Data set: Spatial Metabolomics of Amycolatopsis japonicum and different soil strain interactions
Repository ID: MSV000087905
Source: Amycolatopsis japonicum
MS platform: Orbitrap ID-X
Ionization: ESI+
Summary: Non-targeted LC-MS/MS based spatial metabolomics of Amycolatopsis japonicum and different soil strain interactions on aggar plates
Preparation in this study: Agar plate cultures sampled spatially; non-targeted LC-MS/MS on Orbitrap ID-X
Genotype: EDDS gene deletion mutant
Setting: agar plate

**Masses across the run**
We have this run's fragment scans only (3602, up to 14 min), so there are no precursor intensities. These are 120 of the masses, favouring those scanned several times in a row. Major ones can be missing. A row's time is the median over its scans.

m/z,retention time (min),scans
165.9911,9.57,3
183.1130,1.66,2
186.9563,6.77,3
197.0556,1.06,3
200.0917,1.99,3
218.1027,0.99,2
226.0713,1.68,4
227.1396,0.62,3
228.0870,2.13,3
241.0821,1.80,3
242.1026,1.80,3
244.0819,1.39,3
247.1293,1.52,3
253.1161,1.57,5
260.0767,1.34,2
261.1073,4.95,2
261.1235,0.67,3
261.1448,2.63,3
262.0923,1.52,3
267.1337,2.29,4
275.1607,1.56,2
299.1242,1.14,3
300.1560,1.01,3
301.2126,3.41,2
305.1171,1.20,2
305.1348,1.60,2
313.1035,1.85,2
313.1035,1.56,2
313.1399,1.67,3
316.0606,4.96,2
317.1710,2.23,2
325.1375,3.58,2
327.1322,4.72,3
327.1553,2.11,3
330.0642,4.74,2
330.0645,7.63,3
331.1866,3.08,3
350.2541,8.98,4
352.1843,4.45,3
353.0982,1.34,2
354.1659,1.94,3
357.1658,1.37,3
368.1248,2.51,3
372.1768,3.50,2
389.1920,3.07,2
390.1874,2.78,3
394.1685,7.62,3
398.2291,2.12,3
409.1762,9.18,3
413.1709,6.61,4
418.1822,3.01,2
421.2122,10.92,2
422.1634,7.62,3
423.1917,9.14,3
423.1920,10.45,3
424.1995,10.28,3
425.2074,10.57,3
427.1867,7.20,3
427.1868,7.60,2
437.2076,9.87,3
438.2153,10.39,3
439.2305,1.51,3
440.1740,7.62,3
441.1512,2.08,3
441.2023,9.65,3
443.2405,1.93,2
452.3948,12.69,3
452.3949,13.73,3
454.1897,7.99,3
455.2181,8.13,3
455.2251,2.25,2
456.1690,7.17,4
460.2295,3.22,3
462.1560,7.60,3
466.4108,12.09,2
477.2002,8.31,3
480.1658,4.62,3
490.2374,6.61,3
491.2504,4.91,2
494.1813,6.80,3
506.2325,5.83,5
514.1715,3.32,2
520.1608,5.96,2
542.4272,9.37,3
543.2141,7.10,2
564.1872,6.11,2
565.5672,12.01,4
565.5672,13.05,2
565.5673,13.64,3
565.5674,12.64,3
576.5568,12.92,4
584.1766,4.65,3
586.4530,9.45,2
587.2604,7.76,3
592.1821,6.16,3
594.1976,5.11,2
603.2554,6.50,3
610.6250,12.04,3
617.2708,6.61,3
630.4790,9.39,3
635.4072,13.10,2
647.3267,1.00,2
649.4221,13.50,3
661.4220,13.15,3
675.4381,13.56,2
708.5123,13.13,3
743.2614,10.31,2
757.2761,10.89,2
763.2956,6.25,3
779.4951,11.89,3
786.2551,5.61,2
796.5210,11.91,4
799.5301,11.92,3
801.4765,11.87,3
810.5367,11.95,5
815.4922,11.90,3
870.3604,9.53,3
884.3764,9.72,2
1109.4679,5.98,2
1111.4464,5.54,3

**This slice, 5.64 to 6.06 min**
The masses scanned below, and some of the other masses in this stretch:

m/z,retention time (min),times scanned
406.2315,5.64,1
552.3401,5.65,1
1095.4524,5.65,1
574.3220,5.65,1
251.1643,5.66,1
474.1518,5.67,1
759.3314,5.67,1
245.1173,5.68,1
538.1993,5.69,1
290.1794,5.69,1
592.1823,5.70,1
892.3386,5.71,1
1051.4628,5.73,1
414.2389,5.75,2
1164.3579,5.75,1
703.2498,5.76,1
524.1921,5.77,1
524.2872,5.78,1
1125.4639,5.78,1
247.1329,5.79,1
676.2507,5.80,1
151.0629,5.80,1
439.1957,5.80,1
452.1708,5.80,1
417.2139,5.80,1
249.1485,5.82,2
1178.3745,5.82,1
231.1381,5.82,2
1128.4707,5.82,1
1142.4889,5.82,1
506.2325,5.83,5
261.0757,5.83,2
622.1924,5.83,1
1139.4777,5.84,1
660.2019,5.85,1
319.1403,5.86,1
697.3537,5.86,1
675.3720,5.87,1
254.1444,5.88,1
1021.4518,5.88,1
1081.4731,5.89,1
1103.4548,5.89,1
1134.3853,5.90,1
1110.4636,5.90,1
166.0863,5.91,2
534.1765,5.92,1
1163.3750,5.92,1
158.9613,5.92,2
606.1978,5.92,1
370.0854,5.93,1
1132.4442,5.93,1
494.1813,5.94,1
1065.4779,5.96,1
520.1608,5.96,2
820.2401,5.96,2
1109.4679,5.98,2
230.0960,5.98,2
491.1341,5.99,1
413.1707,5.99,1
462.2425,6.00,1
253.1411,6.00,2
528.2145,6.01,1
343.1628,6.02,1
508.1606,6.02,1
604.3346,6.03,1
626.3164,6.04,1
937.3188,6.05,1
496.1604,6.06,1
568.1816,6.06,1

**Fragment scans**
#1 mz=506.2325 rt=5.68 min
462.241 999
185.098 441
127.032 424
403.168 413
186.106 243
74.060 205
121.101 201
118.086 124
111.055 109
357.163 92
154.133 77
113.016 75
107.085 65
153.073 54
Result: Mass differences fit CO2 to 462.241. Fragments with one fitting formula: 118.086 C5H12NO2+, 111.055 C5H7N2O+, 107.085 C8H11+, 74.060 C3H8NO+.

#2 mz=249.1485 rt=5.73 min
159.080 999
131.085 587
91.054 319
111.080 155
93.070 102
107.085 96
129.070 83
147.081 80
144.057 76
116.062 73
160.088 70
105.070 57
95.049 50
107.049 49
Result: Likely formula C15H20O3 ([M+H]+, ion C15H21O3+).
Fragment ions:
- 91.054 C7H7+
- 93.070 C7H9+
- 95.049 C6H7O+
- 105.070 C8H9+
- 107.049 C7H7O+
- 107.085 C8H11+
- 111.080 C7H11O+
- 129.070 C10H9+
- 131.085 C10H11+
- 147.081 C10H11O+
- 159.080 C11H11O+ (C4H10O2 lost)

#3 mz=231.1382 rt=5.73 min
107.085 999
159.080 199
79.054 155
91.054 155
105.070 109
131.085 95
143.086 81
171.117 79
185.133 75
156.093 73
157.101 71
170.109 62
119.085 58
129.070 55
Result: Composition C15H19O2+; not identified further.
Fragment ions:
- 79.054 C6H7+
- 91.054 C7H7+
- 105.070 C8H9+
- 107.085 C8H11+
- 119.085 C9H11+
- 129.070 C10H9+
- 131.085 C10H11+
- 143.086 C11H11+ (C4H8O2 lost)
- 157.101 C12H13+ (C3H6O2 lost)
- 159.080 C11H11O+ (C4H8O lost)
- 171.117 C13H15+ (C2H4O2 lost)
- 185.133 C14H17+ (CH2O2 lost)

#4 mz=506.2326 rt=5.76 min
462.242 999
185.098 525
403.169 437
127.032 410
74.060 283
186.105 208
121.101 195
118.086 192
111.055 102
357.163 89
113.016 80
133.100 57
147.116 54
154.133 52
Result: Tentative formulas, best first: C25H36N3O6S+ 0.48. Mass differences fit CO2 to 462.242. Fragments with one fitting formula: 154.133 C8H16N3+, 147.116 C11H15+, 121.101 C9H13+, 118.086 C5H12NO2+, 111.055 C5H7N2O+, 74.060 C3H8NO+.

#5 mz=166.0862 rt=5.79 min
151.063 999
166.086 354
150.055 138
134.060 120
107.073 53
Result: Composition C9H12NO2+; not identified further. Likely class: Benzene and substituted derivatives.
Fragment ions:
- 134.060 C8H8NO+ (CH4O lost)
- 150.055 C8H8NO2+ (CH4 lost)
- 151.063 C8H9NO2+•
- 166.086 C9H12NO2+ precursor

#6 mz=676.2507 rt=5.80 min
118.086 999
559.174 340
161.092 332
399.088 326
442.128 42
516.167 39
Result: Fragments with one fitting formula: 161.092 C6H13N2O3+, 118.086 C5H12NO2+.

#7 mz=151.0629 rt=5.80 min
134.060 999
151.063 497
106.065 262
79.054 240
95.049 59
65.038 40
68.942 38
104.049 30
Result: Fragments with one fitting formula: 106.065 C7H8N+, 95.049 C6H7O+, 79.054 C6H7+.

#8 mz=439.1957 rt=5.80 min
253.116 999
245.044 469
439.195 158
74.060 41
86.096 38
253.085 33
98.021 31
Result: Likely formula C21H28N4O5 ([M+Na]+, ion C21H28N4NaO5+). This ion alone may not settle the call.
Fragment ions:
- 74.060 C3H8NO+
- 245.044 C13H9O5+
- 253.116 C10H18N2NaO4+
- 439.195 C21H28N4NaO5+ precursor

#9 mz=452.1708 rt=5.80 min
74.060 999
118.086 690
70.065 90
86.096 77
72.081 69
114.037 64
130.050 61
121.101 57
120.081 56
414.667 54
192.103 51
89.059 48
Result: Best formula C25H25NO7 as [M+H]+; not identified further.
Fragment ions:
- 70.065 C4H8N+
- 72.081 C4H10N+
- 74.060 C3H8NO+
- 86.096 C5H12N+
- 118.086 C5H12NO2+
- 120.081 C8H10N+
- 121.101 C9H13+
- 130.050 C5H8NO3+

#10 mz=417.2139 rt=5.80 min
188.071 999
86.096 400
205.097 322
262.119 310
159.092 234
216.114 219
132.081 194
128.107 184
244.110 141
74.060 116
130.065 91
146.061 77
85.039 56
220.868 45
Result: Appears at about the same time as scan 8, and together they fit one molecule, C21H28N4O5, as [M+Na]+ there and [M+H]+ here. [M+H]+ of C21H28N4O5; a weak lead is CC(=O)NC(CC(C)C)C(=O)NCC(=O)NC(Cc1c[nH]c2ccccc12)C(=O)O or something close to it.
Fragment ions:
- 74.060 C3H8NO+
- 85.039 C3H5N2O+
- 86.096 C5H12N+
- 128.107 C7H14NO+
- 130.065 C9H8N+
- 132.081 C9H10N+
- 146.061 C9H8NO+
- 159.092 C10H11N2+
- 188.071 C11H10NO2+
- 205.097 C11H13N2O2+
- 216.114 C12H14N3O+
- 244.110 C15H16O3+•
- 262.119 C13H16N3O3+
Candidates for C21H28N4O5 [M+H]+, with the chance of each:
- CC(=O)NC(CC(C)C)C(=O)NCC(=O)NC(Cc1c[nH]c2ccccc12)C(=O)O (35%)
- CC(C)CC(=O)NC(CCC(N)=O)C(=O)NC(Cc1c[nH]c2ccccc12)C(=O)O (7%)
- CC(=O)NCC(=O)NC(CC(C)C)C(=O)NC(Cc1c[nH]c2ccccc12)C(=O)O (in silico) (6%)
- none of these (52%)

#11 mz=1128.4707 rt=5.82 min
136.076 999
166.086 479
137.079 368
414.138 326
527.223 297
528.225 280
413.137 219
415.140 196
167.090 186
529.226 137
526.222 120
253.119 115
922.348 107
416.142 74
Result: Fragments with one fitting formula: 166.086 C9H12NO2+, 136.076 C8H10NO+.

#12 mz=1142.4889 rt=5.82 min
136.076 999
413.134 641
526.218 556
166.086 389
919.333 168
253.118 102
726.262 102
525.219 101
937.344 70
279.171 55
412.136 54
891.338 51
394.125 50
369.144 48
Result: Fragments with one fitting formula: 166.086 C9H12NO2+, 136.076 C8H10NO+.

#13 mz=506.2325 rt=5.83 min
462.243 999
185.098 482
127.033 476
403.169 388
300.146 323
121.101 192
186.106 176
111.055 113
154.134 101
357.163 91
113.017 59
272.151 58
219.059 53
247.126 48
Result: Tentative formulas, best first: C25H36N3O6S+ 0.38. Mass differences fit CO2 to 462.243. Fragments with one fitting formula: 154.134 C8H16N3+, 121.101 C9H13+, 111.055 C5H7N2O+.

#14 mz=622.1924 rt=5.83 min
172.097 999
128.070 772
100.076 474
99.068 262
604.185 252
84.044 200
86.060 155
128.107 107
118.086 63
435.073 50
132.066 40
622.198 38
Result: Ion C30H28F3N7O3P+; neutral C30H27F3N7O3P, RDBE 20; structure open.

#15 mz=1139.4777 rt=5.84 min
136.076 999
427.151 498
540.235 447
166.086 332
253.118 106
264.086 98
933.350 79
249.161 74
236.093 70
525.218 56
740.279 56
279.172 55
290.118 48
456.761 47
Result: Fragments with one fitting formula: 166.086 C9H12NO2+, 136.076 C8H10NO+.

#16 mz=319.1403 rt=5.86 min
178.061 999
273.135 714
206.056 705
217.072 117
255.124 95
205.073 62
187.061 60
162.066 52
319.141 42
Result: Likely formula C15H18N4O4 ([M+H]+, ion C15H19N4O4+). Likely class: Carboxylic acids and derivatives.
Fragment ions:
- 162.066 C8H8N3O+
- 178.061 C8H8N3O2+
- 187.061 C9H7N4O+
- 205.073 C9H9N4O2+
- 206.056 C9H8N3O3+
- 217.072 C10H9N4O2+
- 255.124 C14H15N4O+ (CH2O2 + H2O lost)
- 273.135 C14H17N4O2+ (CH2O2 lost)
- 319.141 C15H19N4O4+ precursor
Candidates for C15H18N4O4 [M+H]+, with the chance of each:
- CCC(C)C(NC(=O)c1ccc2nc(C)[nH]c(=O)c2n1)C(=O)O (in silico) (15%)
- none of these (85%)

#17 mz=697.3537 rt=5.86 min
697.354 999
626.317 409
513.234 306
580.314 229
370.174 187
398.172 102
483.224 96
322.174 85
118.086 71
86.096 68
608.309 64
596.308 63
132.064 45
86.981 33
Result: Fragments with one fitting formula: 118.086 C5H12NO2+, 86.096 C5H12N+.

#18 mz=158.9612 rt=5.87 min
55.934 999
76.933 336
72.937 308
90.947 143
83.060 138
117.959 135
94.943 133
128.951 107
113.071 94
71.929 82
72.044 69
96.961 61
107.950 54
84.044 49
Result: Reads as inorganic or metal-containing ion.

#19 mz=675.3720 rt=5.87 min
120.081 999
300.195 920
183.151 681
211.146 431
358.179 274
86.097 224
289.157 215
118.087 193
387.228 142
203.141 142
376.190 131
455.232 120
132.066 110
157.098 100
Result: Ion formula probably C33H51N6O9+.
Fragment ions:
- 86.097 C5H12N+
- 118.087 C5H12NO2+
- 120.081 C8H10N+
- 132.066 C5H10NO3+
- 157.098 C7H13N2O2+
- 203.141 C12H17N3+•
- 289.157 C19H19N3+•
- 300.195 C17H24N4O+•
- 376.190 C24H26NO3+
- 387.228 C22H31N2O4+

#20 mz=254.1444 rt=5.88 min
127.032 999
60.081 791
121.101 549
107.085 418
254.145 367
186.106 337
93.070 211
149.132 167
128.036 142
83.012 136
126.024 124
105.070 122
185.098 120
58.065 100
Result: Not annotated.

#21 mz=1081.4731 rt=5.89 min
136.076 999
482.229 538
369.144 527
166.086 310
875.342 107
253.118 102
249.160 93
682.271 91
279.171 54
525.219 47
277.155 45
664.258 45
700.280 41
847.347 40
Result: Likely formula C51H68N8O18 ([M+H]+, ion C51H69N8O18+).
Fragment ions:
- 136.076 C8H10NO+
- 166.086 C9H12NO2+
- 249.160 C14H21N2O2+
- 253.118 C12H17N2O4+
- 277.155 C15H21N2O3+
- 279.171 C15H23N2O3+
- 369.144 C20H21N2O5+
Candidates for C51H68N8O18 [M+H]+, with the chance of each:
- Bosamycin D, COc1cc(O)ccc1CC(NC(=O)C(CO)NC(=O)C(NC(=O)C(CC(C)C)NC(=O)C(Cc1ccc(O)cc1)NC(=O)C(Cc1ccc(O)cc1)NC(C)=O)C(O)C(=O)O)C(=O)NC(CC(C)C)C(=O)NCC(=O)O (50%)
- none of these (50%)

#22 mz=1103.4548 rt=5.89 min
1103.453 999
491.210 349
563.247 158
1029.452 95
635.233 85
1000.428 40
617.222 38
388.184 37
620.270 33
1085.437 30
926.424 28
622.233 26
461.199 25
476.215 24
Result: Elutes with scan 21, and together they fit one molecule, C51H68N8O18, as [M+H]+ there and [M+Na]+ here. That would make the ion C51H68N8NaO18+.
Fragment ions:
- 388.184 C18H27N3NaO5+
- 1029.452 C49H66N8NaO15+ (C2H2O3 lost)
- 1103.453 C51H68N8NaO18+ precursor

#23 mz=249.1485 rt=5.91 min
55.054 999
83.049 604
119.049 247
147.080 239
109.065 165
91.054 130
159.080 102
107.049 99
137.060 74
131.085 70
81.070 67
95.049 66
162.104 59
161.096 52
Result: Composition C15H21O3+; not identified further.
Fragment ions:
- 55.054 C4H7+
- 81.070 C6H9+
- 83.049 C5H7O+
- 91.054 C7H7+
- 95.049 C6H7O+
- 107.049 C7H7O+
- 109.065 C7H9O+
- 119.049 C8H7O+
- 131.085 C10H11+
- 137.060 C8H9O2+
- 147.080 C10H11O+
- 159.080 C11H11O+ (C4H10O2 lost)
- 161.096 C11H13O+ (C4H8O2 lost)

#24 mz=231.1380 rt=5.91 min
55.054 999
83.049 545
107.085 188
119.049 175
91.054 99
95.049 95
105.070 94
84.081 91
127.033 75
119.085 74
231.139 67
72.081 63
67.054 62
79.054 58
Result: Composition C15H19O2+; not identified further.
Fragment ions:
- 55.054 C4H7+
- 67.054 C5H7+
- 79.054 C6H7+
- 83.049 C5H7O+
- 91.054 C7H7+
- 95.049 C6H7O+
- 105.070 C8H9+
- 107.085 C8H11+
- 119.049 C8H7O+
- 119.085 C9H11+
- 231.139 C15H19O2+ precursor

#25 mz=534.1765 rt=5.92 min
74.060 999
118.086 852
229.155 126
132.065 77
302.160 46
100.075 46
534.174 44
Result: Fragments with one fitting formula: 132.065 C5H10NO3+, 118.086 C5H12NO2+, 74.060 C3H8NO+.

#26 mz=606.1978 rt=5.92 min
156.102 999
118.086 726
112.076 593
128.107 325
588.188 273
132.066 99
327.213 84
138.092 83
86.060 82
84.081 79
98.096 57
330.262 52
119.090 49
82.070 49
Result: Ion formula probably C30H32ClF3N3O5+.
Fragment ions:
- 84.081 C5H10N+
- 86.060 C4H8NO+
- 98.096 C6H12N+
- 112.076 C6H10NO+
- 118.086 C5H12NO2+
- 128.107 C7H14NO+
- 132.066 C5H10NO3+
- 156.102 C8H14NO2+
- 588.188 C30H30ClF3N3O4+ (H2O lost)
Candidates for C30H31ClF3N3O5 [M+H]+, with the chance of each:
- COc1ccccc1N(C)C(=O)c1cc(-c2cnc(C(F)(F)F)cc2C)c(Cl)cc1OCCCN1CCCC1C(=O)O (35%)
- none of these (65%)

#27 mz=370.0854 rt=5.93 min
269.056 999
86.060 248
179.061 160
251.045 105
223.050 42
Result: Tentative formulas, best first: C18H16N3O4S+ 0.42. Fragments with one fitting formula: 86.060 C4H8NO+.

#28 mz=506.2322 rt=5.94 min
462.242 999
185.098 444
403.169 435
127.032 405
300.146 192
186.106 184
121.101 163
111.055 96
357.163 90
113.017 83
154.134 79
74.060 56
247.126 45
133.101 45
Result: Tentative formulas, best first: C25H36N3O6S+ 0.47. Mass differences fit CO2 to 462.242. Fragments with one fitting formula: 154.134 C8H16N3+, 121.101 C9H13+, 111.055 C5H7N2O+, 74.060 C3H8NO+.

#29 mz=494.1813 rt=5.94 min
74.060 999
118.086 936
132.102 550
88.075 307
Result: Level 4: C27H28NO8+.
Fragment ions:
- 74.060 C3H8NO+
- 88.075 C4H10NO+
- 118.086 C5H12NO2+
- 132.102 C6H14NO2+

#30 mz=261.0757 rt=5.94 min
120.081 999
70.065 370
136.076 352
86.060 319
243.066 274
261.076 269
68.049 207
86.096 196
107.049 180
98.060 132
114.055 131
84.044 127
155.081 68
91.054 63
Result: Mass differences fit H2O to 243.066. Fragments with one fitting formula: 155.081 C7H11N2O2+, 114.055 C5H8NO2+, 107.049 C7H7O+, 98.060 C5H8NO+, 91.054 C7H7+, 86.096 C5H12N+, 86.060 C4H8NO+, 84.044 C4H6NO+, 70.065 C4H8N+, 68.049 C4H6N+.

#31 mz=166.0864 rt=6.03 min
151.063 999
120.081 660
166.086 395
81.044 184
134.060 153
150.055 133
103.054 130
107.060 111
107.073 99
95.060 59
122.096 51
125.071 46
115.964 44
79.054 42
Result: Composition C9H12NO2+; not identified further.
Fragment ions:
- 79.054 C6H7+ (C3H5NO2 lost)
- 103.054 C8H7+ (CH5NO2 lost)
- 120.081 C8H10N+ (CH2O2 lost)
- 122.096 C8H12N+ (CO2 lost)
- 134.060 C8H8NO+ (CH4O lost)
- 150.055 C8H8NO2+ (CH4 lost)
- 151.063 C8H9NO2+•
- 166.086 C9H12NO2+ precursor

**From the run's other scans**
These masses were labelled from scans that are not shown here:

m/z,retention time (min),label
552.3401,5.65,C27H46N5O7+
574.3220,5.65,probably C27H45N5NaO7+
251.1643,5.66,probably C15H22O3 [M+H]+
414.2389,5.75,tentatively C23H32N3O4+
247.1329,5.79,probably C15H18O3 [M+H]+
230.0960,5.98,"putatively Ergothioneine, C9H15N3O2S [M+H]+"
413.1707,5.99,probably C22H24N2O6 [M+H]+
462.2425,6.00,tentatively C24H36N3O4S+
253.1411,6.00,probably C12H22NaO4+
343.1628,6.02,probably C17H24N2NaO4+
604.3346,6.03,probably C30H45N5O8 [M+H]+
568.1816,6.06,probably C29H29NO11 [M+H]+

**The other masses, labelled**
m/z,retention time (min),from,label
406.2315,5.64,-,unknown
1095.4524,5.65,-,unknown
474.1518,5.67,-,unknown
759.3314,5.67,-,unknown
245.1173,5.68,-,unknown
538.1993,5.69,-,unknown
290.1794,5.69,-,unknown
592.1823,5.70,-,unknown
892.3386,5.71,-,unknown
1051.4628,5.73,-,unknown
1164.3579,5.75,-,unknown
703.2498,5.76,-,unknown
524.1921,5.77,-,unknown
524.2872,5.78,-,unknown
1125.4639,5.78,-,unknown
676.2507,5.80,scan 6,unknown
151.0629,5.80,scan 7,unknown
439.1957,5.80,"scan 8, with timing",probably [M+Na]+ of the molecule that gives 417.2139 (C21H28N4O5)
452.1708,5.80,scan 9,probably C25H25NO7 [M+H]+
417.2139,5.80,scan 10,"tentatively CC(=O)NC(CC(C)C)C(=O)NCC(=O)NC(Cc1c[nH]c2ccccc12)C(=O)O or an isomer, C21H28N4O5 [M+H]+"
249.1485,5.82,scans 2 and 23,probably C15H20O3 [M+H]+
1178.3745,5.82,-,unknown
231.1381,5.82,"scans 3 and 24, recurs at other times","C15H19O2+ (perhaps background, or a peak's tail)"
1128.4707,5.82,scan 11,unknown
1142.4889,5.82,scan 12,unknown
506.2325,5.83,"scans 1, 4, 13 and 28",unknown
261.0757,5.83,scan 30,unknown
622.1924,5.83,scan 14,C30H28F3N7O3P+
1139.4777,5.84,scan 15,unknown
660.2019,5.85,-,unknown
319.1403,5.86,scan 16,probably C15H18N4O4 [M+H]+
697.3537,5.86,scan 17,unknown
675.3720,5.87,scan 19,tentatively C33H51N6O9+
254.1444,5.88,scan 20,unknown
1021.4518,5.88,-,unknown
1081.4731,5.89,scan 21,probably C51H68N8O18 [M+H]+
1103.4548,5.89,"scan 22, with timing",probably [M+Na]+ of the molecule that gives 1081.4731 (C51H68N8O18)
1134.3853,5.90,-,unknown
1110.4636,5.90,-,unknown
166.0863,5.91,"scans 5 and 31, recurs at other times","C9H12NO2+ (perhaps background, or a peak's tail)"
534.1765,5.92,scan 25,unknown
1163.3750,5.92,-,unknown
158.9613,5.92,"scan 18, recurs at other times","probably an inorganic or metal-containing ion (perhaps background, or a peak's tail)"
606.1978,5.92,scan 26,tentatively C30H32ClF3N3O5+
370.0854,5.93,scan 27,unknown
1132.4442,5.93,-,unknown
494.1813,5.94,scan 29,C27H28NO8+
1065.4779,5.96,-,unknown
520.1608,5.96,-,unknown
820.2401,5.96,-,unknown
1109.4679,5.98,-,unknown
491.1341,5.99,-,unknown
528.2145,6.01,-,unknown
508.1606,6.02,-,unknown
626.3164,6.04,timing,probably [M+Na]+ of the molecule that gives 604.3346 (C30H45N5O8)
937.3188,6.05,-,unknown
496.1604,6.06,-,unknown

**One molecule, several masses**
- At 5.80 min, 2 masses probably come from one molecule, tentatively CC(=O)NC(CC(C)C)C(=O)NCC(=O)NC(Cc1c[nH]c2ccccc12)C(=O)O or an isomer (C21H28N4O5): 417.2139 [M+H]+ and 439.1957 [M+Na]+.
- At 5.89 min, 2 masses probably come from one molecule, C51H68N8O18: 1081.4731 [M+H]+ and 1103.4548 [M+Na]+.
- At 6.03 min, 2 masses probably come from one molecule, C30H45N5O8: 604.3346 [M+H]+ and 626.3164 [M+Na]+.